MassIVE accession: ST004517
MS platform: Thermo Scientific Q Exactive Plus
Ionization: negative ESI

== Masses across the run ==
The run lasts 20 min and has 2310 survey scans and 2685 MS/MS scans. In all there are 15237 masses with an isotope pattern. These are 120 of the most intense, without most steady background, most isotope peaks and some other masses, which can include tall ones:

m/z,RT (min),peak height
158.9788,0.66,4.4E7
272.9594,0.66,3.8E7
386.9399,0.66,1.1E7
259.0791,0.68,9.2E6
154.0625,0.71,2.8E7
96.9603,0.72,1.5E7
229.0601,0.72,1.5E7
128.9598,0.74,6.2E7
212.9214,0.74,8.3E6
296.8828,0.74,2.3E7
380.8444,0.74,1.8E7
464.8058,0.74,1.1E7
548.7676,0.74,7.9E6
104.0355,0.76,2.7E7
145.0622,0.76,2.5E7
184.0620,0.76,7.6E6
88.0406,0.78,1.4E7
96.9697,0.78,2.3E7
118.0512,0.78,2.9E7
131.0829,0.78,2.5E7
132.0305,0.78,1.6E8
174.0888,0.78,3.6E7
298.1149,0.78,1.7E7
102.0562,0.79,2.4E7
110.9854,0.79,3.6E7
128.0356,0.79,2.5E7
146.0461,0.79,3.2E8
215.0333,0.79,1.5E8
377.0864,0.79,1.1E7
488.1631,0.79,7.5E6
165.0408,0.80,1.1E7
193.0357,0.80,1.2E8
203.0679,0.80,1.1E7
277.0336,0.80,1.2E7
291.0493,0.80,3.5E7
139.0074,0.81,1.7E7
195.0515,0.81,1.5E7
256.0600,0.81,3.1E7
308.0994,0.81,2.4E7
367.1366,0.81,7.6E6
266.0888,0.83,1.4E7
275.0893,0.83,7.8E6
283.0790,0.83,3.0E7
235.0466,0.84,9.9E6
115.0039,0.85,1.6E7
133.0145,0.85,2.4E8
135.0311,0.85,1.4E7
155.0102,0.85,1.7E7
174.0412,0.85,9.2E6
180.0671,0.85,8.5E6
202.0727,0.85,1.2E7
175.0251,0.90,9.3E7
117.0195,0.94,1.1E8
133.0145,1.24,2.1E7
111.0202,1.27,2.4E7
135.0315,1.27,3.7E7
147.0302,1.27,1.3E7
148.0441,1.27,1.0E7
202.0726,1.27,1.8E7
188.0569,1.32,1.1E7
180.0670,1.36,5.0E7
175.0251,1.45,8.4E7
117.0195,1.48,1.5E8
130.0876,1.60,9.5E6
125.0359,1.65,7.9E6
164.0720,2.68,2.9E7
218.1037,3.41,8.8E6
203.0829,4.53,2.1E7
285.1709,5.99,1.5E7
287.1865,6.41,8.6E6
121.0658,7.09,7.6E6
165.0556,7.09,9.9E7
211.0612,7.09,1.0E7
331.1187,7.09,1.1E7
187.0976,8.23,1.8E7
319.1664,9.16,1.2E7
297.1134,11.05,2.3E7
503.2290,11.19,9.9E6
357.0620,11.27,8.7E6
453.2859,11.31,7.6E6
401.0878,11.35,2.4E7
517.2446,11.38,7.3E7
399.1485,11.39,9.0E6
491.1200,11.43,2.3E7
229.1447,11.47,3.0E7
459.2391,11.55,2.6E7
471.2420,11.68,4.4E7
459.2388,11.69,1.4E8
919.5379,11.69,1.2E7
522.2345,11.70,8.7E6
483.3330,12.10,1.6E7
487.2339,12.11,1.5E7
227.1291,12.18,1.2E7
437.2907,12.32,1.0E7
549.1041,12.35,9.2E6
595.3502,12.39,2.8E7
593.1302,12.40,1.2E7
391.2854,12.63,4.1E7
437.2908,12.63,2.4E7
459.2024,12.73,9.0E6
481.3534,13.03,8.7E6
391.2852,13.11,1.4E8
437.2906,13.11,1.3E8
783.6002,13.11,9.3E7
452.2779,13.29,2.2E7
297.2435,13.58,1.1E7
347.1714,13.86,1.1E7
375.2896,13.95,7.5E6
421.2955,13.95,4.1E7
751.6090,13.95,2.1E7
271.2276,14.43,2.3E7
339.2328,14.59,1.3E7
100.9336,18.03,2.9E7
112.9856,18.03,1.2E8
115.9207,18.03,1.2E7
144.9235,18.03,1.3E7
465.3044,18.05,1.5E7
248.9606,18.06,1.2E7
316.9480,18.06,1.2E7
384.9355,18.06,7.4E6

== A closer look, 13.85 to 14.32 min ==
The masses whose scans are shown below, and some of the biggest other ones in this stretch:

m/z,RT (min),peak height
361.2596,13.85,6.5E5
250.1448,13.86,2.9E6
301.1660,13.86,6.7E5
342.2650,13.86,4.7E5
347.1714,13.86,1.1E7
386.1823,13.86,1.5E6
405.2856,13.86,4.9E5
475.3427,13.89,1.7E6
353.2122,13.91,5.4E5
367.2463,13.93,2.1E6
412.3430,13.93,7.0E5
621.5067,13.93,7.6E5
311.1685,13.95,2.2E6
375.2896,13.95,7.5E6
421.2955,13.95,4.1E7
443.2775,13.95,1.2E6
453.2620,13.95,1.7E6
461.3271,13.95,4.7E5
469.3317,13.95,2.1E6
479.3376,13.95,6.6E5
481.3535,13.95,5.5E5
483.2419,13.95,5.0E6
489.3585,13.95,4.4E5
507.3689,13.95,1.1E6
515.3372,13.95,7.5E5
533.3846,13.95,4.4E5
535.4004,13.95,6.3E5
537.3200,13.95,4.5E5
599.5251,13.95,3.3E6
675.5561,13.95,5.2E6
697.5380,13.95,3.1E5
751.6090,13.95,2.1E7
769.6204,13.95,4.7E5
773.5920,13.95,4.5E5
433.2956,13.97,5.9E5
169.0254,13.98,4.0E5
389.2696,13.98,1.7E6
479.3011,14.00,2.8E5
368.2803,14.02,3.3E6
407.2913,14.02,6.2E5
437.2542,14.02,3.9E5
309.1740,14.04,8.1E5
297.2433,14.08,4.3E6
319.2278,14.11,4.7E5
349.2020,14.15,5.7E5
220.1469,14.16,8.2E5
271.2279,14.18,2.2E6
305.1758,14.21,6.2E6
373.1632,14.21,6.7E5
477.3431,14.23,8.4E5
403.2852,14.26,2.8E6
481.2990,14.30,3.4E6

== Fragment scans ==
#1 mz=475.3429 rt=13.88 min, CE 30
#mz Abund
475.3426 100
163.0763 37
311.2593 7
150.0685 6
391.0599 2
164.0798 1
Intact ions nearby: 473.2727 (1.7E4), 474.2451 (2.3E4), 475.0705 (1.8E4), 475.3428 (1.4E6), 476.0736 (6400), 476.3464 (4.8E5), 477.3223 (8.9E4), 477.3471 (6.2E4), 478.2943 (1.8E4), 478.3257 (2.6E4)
Likely formula C29H48O5 ([M-H]-, ion C29H47O5-). Class: Prenol lipids.
Peak formulas, by exact mass: 475.3426 precursor; 311.2593 C19H35O3- (loss of C10H12O2); 163.0763 C10H11O2-; 150.0685 C9H10O2-•
Structure candidates for C29H48O5 [M-H]-, most likely first: CC1=C(C)C(=O)C(CCC(C)(O)CCCC(C)CCCC(C)CCCC(C)C(=O)O)=C(C)C1=O: 0.17; Cc1c(C)c2c(c(C)c1O)CCC(C)(CCCC(C)CCCC(C)(O)CCCC(C)C(=O)O)O2 (in silico): 0.09; not listed: 0.74

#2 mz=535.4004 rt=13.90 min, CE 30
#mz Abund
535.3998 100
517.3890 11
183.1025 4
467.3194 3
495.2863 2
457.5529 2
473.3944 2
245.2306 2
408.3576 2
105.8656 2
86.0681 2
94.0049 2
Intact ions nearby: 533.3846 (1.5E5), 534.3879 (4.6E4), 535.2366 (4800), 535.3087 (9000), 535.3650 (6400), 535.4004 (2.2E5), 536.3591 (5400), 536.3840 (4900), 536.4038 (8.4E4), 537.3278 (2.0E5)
Ion formula probably C32H55O6-.

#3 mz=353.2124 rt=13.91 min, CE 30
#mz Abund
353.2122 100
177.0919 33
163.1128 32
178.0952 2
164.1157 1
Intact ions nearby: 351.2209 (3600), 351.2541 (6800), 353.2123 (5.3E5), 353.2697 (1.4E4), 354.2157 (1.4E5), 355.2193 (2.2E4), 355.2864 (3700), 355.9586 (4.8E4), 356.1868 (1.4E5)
Likely formula C23H30O3 ([M-H]-, ion C23H29O3-). Class: Benzene and substituted derivatives.
Peak formulas, by exact mass: 353.2122 precursor; 177.0919 C11H13O2- (loss of C12H16O); 163.1128 C11H15O- (loss of C12H14O2)
Structure candidates for C23H30O3 [M-H]-, most likely first: Cc1cc(Cc2cc(C)cc(C(C)(C)C=O)c2O)c(O)c(C(C)(C)C)c1 (in silico): 0.10; Cc1cc(C(C)(C)C)cc(Cc2cc(C(C)(C)C)cc(C=O)c2O)c1O: 0.09; Cc1cc(Cc2cc(C=O)cc(C(C)(C)C)c2O)c(O)c(C(C)(C)C)c1 (in silico): 0.04; bis(3-tert-butyl-2-hydroxy-5-methylphenyl)methanone, Cc1cc(C(=O)c2cc(C)cc(C(C)(C)C)c2O)c(O)c(C(C)(C)C)c1: 0.03; not listed: 0.74

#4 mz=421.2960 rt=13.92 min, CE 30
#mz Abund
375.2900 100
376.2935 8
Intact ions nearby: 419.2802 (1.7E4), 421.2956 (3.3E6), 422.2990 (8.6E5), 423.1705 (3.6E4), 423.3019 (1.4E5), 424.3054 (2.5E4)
Composition C25H41O5-; not identified further.
Peak formulas, by exact mass: 375.2900 C24H39O3- (loss of CH2O2)

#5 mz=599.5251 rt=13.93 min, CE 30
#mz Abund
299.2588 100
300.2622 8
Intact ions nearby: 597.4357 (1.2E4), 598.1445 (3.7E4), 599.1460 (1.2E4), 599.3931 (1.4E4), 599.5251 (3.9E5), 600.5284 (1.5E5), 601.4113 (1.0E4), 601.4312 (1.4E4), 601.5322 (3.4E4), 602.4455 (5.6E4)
Composition C36H71O6-; not identified further. Class: Fatty Acyls.
Peak formulas, by exact mass: 299.2588 C18H35O3-

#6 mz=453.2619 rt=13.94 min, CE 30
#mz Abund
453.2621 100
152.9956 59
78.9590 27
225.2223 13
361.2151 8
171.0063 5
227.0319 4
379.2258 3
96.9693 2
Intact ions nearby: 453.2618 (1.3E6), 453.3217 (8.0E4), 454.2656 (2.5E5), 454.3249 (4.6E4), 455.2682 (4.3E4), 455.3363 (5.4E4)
Tentatively the lipid LPG O-15:1 (C21H43O8P, [M-H]-).
Peak formulas, by exact mass: 453.2621 precursor; 379.2258 C18H36O6P- (loss of C3H6O2); 361.2151 C18H34O5P- (loss of C3H8O3); 227.0319 C6H12O7P-; 225.2223 C15H29O-; 171.0063 C3H8O6P-; 152.9956 C3H6O5P-; 96.9693 H2O4P-; 78.9590 O3P-

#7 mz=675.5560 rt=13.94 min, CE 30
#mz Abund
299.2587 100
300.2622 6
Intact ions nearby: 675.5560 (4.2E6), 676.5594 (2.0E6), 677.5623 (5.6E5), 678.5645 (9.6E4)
Ion formula probably C42H75O6-.
Peak formulas, by exact mass: 299.2587 C18H35O3-

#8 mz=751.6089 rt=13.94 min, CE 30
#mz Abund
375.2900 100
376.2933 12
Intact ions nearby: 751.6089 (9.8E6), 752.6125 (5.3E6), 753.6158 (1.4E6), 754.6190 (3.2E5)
Ion formula probably C45H83O8-.
Peak formulas, by exact mass: 375.2900 C24H39O3-

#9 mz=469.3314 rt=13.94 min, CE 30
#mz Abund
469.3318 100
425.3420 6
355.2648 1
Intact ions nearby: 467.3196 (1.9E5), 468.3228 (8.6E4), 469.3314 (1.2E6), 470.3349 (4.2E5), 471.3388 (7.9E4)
Likely formula C30H46O4 ([M-H]-, ion C30H45O4-).
Peak formulas, by exact mass: 469.3318 precursor; 425.3420 C29H45O2- (loss of CO2); 355.2648 C24H35O2- (loss of C6H10O2)
Structure candidates for C30H46O4 [M-H]-, most likely first: enoxolone, CC1(C(=O)O)CCC2(C)CCC3(C)C(=CC(=O)C4C5(C)CCC(O)C(C)(C)C5CCC43C)C2C1: 0.16; CC(=CCCC(C)C1CCC2(C)C3=CCC4C(C)(C)C(=O)CCC4(C)C3C(O)CC12C)C(=O)O: 0.04; 11-Keto-beta-boswellic acid, CC1CCC2(C)CCC3(C)C(=CC(=O)C4C5(C)CCC(O)C(C)(C(=O)O)C5CCC43C)C2C1C: 0.03; not listed: 0.77

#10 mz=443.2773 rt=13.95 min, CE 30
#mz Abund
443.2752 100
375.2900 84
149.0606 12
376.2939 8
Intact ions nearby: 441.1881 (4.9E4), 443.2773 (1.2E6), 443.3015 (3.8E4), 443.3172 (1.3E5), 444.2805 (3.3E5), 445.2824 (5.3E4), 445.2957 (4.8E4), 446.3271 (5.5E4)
Comes out with scan 4, and together they fit one molecule, C24H40O3, as [M+HCOO]- there and [M-H+HCOONa]- here. The ion is then C25H40NaO5-.
Peak formulas, by exact mass: 443.2752 precursor; 375.2900 C24H39O3- (loss of CHNaO2); 149.0606 C9H9O2-

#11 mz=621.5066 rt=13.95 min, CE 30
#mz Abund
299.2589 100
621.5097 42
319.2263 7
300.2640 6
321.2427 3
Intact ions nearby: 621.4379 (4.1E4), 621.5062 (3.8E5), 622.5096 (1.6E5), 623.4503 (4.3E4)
Composition C36H70NaO6-; not identified further. This ion alone may not settle the call.
Peak formulas, by exact mass: 621.5097 precursor; 299.2589 C18H35O3-

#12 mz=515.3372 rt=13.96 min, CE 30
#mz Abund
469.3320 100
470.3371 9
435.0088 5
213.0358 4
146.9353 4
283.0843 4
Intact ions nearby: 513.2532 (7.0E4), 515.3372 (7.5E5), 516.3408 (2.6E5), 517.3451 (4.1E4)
Comes out with scan 9, and the two masses fit one molecule, C30H46O4, as [M-H]- there and [M+HCOO]- here. That would make the ion C31H47O6-.
Peak formulas, by exact mass: 469.3320 C30H45O4- (loss of CH2O2)

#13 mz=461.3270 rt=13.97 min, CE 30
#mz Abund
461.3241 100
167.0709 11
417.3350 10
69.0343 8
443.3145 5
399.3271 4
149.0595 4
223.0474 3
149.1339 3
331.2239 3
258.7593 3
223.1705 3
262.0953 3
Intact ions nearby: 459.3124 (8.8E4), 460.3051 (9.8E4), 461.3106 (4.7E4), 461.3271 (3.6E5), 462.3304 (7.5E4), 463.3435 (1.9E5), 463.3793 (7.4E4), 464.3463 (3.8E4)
Precursor loses H2O to 443.3145, CO2 to 417.3350. No formula scored well. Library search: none.

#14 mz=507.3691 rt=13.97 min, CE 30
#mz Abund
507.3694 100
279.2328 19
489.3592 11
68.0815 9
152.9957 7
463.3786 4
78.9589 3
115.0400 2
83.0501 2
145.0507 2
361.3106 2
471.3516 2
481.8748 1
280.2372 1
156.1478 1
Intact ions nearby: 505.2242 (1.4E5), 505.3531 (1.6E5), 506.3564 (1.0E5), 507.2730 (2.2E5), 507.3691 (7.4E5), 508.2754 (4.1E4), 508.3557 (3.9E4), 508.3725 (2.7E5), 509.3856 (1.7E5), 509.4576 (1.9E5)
Ion formula probably C30H51O6-.
Peak formulas, by exact mass: 507.3694 precursor; 489.3592 C30H49O5- (loss of H2O); 463.3786 C29H51O4- (loss of CO2); 361.3106 C24H41O2- (loss of C6H10O4); 279.2328 C18H31O2-; 145.0507 C6H9O4-; 115.0400 C5H7O3-; 83.0501 C5H7O-

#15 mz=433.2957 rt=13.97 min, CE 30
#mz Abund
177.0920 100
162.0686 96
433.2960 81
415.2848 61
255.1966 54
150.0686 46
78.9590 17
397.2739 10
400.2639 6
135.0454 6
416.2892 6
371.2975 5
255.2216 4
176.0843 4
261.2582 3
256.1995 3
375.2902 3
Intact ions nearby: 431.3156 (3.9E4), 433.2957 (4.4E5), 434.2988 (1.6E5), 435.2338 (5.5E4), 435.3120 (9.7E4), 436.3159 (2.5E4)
Composition C26H41O5-; not identified further.
Peak formulas, by exact mass: 433.2960 precursor; 415.2848 C26H39O4- (loss of H2O); 397.2739 C26H37O3- (loss of 2 H2O); 255.1966 C15H27O3- (loss of C11H14O2); 177.0920 C11H13O2-; 162.0686 C10H10O2-•; 150.0686 C9H10O2-•; 135.0454 C8H7O2-

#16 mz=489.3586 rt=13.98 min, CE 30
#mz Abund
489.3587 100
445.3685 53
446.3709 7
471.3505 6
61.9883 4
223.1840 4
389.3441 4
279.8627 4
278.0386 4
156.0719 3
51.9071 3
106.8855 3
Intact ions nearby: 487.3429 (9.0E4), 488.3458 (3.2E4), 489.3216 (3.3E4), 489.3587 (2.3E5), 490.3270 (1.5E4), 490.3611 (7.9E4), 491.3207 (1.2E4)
Appears at about the same time as scan 14, whose fragments include this mass, so it may be a piece broken off in the ion source. From this scan alone: Composition C30H49O5-; not identified further.
Peak formulas, by exact mass: 489.3587 precursor; 445.3685 C29H49O3- (loss of CO2); 389.3441 C26H45O2- (loss of C4H4O3)
Structure candidates for C30H50O5 [M-H]-, most likely first: CC(C)C1CCC2(CO)CCC3(C)C(CCC4C(C)(CC(=O)O)C(C(C)(C)C(=O)O)CCC43C)C12: 0.13; CCC1CC(=O)C(C)(CC(CC(=O)O)C(=O)O)C2CCC3(C)C(C(C)CCCC(C)C)CCC3C12: 0.03; not listed: 0.84

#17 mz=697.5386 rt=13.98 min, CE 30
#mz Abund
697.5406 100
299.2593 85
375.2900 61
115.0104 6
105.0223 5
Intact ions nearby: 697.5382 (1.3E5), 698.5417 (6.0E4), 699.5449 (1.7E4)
Ion formula probably C42H74NaO6-. This ion alone may not settle the call.
Peak formulas, by exact mass: 697.5406 precursor; 375.2900 C24H39O3-; 299.2593 C18H35O3-

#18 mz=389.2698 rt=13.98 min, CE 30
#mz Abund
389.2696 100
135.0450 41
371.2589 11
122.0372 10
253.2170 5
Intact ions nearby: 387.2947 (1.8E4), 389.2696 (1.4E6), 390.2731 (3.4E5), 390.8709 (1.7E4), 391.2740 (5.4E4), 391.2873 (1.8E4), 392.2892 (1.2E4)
Composition C24H37O4-; not identified further.
Peak formulas, by exact mass: 389.2696 precursor; 371.2589 C24H35O3- (loss of H2O); 253.2170 C16H29O2- (loss of C8H8O2); 135.0450 C8H7O2-; 122.0372 C7H6O2-•

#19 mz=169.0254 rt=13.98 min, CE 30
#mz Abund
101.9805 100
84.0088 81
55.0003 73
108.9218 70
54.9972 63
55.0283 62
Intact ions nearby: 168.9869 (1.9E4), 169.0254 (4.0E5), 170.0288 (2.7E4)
Ion formula probably C6H5N2O4-. Some main peaks are unassigned, so the spectrum may be mixed.

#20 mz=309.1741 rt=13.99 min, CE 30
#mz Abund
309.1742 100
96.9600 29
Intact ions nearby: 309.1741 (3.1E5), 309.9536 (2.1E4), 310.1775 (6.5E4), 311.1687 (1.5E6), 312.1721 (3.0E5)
Likely formula C14H30O5S ([M-H]-, ion C14H29O5S-). Class: Organic sulfuric acids and derivatives.
Peak formulas, by exact mass: 309.1742 precursor; 96.9600 HO4S-
Structure candidates for C14H30O5S [M-H]-, most likely first: O=S(=O)(O)OCCCCCCCCCCCCCCO (in silico): 0.11; 2-hydroxytetradecyl hydrogen sulfate, CCCCCCCCCCCCC(O)COS(=O)(=O)O: 0.09; C12-ae1s (tentative), CCCCCCCCCCCCOCCOS(=O)(=O)O: 0.08; not listed: 0.72

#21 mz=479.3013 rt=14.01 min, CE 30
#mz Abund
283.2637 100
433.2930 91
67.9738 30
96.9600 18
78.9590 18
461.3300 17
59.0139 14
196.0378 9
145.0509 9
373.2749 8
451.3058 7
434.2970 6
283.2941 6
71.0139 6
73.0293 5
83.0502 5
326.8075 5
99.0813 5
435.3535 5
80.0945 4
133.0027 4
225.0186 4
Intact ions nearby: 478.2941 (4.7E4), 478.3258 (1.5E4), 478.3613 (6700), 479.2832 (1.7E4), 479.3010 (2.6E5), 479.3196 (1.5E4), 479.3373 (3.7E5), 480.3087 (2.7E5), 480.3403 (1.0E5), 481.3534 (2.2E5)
No formula scored well. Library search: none. The spectrum may be mixed.

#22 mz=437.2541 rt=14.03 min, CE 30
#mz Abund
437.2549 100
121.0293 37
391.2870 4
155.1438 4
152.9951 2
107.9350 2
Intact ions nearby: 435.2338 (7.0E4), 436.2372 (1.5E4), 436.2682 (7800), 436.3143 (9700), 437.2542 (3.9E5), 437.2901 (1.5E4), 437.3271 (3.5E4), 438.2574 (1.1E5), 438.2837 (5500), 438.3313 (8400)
Composition C24H37O7-; not identified further.
Peak formulas, by exact mass: 437.2549 precursor; 155.1438 C10H19O-; 121.0293 C7H5O2-

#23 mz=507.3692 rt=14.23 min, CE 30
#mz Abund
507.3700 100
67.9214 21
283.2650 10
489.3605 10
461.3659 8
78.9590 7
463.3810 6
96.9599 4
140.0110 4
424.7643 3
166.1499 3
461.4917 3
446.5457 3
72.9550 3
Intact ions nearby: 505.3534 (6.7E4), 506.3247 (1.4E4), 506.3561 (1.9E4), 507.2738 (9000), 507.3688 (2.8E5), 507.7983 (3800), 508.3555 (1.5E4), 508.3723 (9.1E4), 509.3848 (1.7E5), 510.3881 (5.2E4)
Composition C30H51O6-; not identified further.

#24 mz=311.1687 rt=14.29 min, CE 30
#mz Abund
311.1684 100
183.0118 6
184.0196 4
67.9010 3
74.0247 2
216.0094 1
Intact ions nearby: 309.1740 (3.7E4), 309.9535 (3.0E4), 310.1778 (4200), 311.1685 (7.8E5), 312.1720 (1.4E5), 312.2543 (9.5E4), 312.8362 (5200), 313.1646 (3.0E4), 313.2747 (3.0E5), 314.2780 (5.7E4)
Likely formula C17H28O3S ([M-H]-, ion C17H27O3S-). Class: Benzene and substituted derivatives.
Peak formulas, by exact mass: 311.1684 precursor; 184.0196 C8H8O3S-•; 183.0118 C8H7O3S- (loss of C9H20)
Structure candidates for C17H28O3S [M-H]-, most likely first: 4-undecan-3-ylbenzenesulfonic acid, CCCCCCCCC(CC)c1ccc(S(=O)(=O)O)cc1: 0.28; 4-undecylbenzenesulfonic acid, CCCCCCCCCCCc1ccc(S(=O)(=O)O)cc1: 0.14; 4-undecan-2-ylbenzenesulfonic acid, CCCCCCCCCC(C)c1ccc(S(=O)(=O)O)cc1: 0.11; C11-LAS, CCCCCCC(CCCC)c1ccc(S(=O)(=O)O)cc1: 0.05; 4-(7-methyldecan-2-yl)benzenesulfonic acid, CCCC(C)CCCCC(C)c1ccc(S(=O)(=O)O)cc1: 0.04; not listed: 0.38

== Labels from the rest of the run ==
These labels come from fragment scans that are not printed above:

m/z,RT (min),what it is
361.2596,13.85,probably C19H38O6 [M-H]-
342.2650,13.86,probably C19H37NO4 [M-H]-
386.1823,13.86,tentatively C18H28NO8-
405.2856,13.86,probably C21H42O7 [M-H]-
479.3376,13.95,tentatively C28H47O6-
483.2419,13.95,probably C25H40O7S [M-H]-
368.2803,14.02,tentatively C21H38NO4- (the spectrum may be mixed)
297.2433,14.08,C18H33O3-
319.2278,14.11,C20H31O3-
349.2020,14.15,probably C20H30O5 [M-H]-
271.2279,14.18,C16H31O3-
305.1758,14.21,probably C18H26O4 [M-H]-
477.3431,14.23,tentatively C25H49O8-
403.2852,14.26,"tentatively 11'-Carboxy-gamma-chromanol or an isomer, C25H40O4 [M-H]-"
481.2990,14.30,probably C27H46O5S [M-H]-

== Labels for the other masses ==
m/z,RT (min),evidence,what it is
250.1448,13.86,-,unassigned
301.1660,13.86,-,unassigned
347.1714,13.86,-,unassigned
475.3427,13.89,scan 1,probably C29H48O5 [M-H]-
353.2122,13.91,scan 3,probably C23H30O3 [M-H]-
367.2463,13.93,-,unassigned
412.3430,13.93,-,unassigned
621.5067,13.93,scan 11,probably C36H70NaO6-
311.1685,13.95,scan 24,probably C17H28O3S [M-H]-
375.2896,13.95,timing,probably [M-H]- of the molecule that gives 421.2955 (C24H40O3)
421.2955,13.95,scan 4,"C25H41O5-, which with 375.2896 and 443.2775 fits [M+HCOO]- of C24H40O3"
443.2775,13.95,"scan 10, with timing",probably [M-H+HCOONa]- of the molecule that gives 421.2955 (C24H40O3)
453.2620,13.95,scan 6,"tentatively LPG O-15:1, C21H43O8P [M-H]-"
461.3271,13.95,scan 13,unassigned
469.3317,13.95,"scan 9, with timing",probably [M-H]- of the molecule that gives 515.3372 (C30H46O4)
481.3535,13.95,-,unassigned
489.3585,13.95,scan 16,C30H49O5-
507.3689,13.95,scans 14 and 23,tentatively C30H51O6-
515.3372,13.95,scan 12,"C31H47O6-, which with 469.3317 and 537.3200 fits [M+HCOO]- of C30H46O4"
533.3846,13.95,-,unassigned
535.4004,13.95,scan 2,tentatively C32H55O6-
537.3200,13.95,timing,probably [M-H+HCOONa]- of the molecule that gives 515.3372 (C30H46O4)
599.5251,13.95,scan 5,C36H71O6-
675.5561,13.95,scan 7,tentatively C42H75O6-
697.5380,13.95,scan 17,tentatively C42H74NaO6-
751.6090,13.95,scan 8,tentatively C45H83O8-
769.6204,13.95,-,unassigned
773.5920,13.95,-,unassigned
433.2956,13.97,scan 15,C26H41O5-
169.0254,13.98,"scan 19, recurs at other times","tentatively C6H5N2O4- (the spectrum may be mixed) (perhaps background, or a peak's tail)"
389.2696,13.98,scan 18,C24H37O4-
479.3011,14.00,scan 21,unassigned
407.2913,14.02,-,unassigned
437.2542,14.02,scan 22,C24H37O7-
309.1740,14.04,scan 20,probably C14H30O5S [M-H]-
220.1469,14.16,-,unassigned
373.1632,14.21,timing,probably [M-H+HCOONa]- of the molecule that gives 305.1758 (C18H26O4)

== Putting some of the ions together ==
- At 13.95 min, 3 masses probably come from one molecule, C24H40O3: 421.2955 [M+HCOO]-, 375.2896 [M-H]- and 443.2775 [M-H+HCOONa]-.
- At 13.95 min, 3 masses probably come from one molecule, C30H46O4: 515.3372 [M+HCOO]-, 469.3317 [M-H]- and 537.3200 [M-H+HCOONa]-.
- At 14.21 min, 2 masses probably come from one molecule, C18H26O4: 305.1758 [M-H]- and 373.1632 [M-H+HCOONa]-.